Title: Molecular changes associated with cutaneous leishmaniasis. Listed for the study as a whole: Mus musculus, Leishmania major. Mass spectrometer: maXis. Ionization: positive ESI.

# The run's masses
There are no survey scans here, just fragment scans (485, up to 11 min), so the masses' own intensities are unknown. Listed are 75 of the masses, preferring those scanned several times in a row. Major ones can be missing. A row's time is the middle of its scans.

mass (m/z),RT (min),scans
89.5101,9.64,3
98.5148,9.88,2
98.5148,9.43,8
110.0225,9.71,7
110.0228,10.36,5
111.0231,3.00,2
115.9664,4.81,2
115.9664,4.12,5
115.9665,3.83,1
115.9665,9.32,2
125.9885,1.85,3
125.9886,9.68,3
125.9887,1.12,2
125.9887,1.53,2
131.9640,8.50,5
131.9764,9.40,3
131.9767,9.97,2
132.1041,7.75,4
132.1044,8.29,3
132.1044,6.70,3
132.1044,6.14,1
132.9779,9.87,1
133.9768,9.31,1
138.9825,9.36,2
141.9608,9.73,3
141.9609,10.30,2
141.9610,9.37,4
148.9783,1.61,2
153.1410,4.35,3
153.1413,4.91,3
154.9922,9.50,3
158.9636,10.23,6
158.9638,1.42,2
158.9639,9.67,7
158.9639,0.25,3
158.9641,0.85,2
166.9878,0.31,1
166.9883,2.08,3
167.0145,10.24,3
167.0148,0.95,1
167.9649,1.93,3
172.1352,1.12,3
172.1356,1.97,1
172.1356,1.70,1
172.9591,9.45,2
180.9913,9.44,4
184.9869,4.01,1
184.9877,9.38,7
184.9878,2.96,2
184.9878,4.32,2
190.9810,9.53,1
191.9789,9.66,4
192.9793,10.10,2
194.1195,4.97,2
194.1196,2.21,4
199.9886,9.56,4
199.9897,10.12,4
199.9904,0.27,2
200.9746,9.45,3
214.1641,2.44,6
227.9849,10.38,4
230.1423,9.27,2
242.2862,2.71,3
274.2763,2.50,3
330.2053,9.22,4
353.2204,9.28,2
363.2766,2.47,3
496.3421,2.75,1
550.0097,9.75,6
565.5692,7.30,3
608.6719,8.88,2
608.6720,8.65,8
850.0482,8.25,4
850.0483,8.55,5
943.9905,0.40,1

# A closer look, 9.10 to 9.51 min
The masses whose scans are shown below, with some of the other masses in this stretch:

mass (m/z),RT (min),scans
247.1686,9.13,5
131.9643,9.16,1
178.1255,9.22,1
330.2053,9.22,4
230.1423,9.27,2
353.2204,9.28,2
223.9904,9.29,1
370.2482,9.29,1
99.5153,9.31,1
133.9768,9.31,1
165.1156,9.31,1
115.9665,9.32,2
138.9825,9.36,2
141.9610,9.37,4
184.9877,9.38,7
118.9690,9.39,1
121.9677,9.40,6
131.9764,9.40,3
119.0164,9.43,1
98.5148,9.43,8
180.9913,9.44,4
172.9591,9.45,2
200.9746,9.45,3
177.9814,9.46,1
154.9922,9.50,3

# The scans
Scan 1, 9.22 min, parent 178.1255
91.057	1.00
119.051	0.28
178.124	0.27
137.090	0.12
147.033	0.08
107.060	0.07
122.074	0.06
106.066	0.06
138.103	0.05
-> Tentative composition C8H20NOS+. This scan alone may not settle the call.
Peaks: 91.057 C4H11S+; 119.051 C5H11OS+; 178.124 C8H20NOS+ (precursor)

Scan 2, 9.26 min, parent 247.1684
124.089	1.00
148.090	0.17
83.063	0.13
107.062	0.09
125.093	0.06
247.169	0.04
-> Possibly a dimer of the ion at 124.089. Candidate ion formulas, none certain: C16H23O2+, score 0.59.

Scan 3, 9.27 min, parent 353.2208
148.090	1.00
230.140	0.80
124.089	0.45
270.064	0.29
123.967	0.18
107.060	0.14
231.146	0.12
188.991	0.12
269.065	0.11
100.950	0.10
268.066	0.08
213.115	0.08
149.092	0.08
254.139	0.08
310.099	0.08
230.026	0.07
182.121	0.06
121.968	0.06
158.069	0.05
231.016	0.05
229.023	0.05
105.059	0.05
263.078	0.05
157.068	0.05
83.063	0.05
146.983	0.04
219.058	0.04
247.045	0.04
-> Tentative composition C22H29N2O2+. This scan alone may not settle the call.
Peaks: 107.060 C6H7N2+

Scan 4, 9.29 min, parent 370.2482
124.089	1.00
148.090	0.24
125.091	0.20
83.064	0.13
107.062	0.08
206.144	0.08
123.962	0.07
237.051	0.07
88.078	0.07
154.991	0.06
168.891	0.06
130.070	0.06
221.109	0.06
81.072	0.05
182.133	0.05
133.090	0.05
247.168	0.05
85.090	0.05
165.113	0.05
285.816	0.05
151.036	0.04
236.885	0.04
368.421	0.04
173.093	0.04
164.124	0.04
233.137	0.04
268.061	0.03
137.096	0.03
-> Tentative composition C22H32N3O2+. Another ion of the same compound would help confirm this.
Peaks: 81.072 C6H9+; 88.078 C4H10NO+; 107.062 C6H7N2+; 247.168 C16H23O2+

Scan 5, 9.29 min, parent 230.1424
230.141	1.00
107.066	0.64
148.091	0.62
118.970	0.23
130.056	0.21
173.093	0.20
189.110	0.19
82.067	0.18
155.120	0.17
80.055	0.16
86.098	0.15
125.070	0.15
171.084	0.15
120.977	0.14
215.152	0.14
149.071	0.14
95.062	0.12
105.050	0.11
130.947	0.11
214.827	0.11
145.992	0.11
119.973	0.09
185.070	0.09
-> Unknown.

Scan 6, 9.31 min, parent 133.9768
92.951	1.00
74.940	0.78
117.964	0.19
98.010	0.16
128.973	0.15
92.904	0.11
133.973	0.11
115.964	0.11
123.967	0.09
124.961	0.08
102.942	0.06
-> Likely inorganic or metal-containing ion.

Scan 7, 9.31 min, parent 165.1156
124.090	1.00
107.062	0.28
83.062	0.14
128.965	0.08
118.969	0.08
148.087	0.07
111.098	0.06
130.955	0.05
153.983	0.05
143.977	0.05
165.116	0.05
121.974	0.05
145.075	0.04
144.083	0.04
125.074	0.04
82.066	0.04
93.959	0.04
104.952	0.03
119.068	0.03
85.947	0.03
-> Tentative composition C8H13N4+. This scan alone may not settle the call. Some main peaks are unassigned, so the spectrum may be mixed.

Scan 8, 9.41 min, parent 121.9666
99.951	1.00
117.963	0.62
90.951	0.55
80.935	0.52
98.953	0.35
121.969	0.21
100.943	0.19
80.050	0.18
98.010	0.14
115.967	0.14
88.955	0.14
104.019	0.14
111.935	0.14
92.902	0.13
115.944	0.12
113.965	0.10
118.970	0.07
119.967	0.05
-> Likely inorganic or metal-containing ion. This scan alone may not settle the call.

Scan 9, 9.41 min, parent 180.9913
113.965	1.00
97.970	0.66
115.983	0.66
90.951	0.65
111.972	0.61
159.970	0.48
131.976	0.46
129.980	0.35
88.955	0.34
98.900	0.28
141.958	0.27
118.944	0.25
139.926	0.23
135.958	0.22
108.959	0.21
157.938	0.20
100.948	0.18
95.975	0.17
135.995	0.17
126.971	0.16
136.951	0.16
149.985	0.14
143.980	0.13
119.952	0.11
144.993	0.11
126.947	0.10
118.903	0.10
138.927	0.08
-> Likely inorganic or metal-containing ion.

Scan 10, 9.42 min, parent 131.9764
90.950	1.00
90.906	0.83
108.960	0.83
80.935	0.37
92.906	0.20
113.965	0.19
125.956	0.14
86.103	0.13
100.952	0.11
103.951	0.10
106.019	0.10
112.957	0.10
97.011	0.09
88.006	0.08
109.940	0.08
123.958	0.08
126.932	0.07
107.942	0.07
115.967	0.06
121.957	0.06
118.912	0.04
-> Likely inorganic or metal-containing ion.

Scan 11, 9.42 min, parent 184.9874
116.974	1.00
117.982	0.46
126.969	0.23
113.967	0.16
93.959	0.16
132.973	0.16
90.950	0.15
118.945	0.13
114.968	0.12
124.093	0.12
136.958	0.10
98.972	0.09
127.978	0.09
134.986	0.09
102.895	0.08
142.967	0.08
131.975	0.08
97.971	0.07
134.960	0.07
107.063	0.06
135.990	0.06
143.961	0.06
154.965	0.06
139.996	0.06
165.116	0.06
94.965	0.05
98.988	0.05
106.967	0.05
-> Likely inorganic or metal-containing ion. This scan alone may not settle the call.

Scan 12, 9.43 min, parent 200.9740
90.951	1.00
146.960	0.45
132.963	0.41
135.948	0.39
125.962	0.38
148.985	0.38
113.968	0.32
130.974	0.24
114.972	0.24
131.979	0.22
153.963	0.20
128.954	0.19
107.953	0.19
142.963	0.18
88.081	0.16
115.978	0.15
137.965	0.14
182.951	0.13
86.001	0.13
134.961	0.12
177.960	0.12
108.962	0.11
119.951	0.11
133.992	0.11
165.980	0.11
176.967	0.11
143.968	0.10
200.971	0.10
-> Likely inorganic or metal-containing ion. This scan alone may not settle the call.

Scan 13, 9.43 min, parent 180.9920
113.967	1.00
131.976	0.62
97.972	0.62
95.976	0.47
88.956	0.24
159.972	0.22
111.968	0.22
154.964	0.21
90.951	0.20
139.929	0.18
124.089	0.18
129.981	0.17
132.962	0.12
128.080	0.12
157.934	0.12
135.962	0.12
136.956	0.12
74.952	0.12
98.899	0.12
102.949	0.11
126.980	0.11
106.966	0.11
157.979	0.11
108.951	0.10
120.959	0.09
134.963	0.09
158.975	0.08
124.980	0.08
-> Likely inorganic or metal-containing ion.

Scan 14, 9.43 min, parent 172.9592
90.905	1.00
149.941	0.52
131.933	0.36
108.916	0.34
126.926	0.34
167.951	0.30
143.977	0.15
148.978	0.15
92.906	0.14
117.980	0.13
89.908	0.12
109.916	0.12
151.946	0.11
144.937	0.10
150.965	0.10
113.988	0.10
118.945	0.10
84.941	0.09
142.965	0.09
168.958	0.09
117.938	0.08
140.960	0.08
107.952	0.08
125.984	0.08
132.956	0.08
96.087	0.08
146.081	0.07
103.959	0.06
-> Likely inorganic or metal-containing ion.

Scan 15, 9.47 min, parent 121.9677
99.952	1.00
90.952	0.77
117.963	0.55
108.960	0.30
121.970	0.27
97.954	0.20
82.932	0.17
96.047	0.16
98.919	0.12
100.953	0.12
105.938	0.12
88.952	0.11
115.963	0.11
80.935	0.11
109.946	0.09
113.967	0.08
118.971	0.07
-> Likely inorganic or metal-containing ion.

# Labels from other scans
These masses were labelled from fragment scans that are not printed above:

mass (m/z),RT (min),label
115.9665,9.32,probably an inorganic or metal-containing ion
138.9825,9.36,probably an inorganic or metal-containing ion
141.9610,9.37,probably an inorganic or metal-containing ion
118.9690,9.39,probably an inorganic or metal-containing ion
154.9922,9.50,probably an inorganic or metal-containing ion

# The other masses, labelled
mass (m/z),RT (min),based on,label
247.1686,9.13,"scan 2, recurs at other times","unlabelled (perhaps background, or a peak's tail)"
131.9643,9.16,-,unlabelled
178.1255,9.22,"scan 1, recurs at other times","tentatively C8H20NOS+ (perhaps background, or a peak's tail)"
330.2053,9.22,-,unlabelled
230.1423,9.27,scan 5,unlabelled
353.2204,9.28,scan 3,tentatively C22H29N2O2+
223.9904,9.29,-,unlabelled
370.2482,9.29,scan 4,tentatively C22H32N3O2+
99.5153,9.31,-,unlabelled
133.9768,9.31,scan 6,probably an inorganic or metal-containing ion
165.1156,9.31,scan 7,tentatively C8H13N4+ (the spectrum may be mixed)
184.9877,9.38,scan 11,probably an inorganic or metal-containing ion
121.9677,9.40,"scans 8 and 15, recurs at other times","probably an inorganic or metal-containing ion (perhaps background, or a peak's tail)"
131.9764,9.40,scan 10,probably an inorganic or metal-containing ion
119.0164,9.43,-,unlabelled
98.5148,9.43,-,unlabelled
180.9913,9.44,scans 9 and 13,probably an inorganic or metal-containing ion
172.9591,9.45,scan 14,probably an inorganic or metal-containing ion
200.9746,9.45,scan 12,probably an inorganic or metal-containing ion
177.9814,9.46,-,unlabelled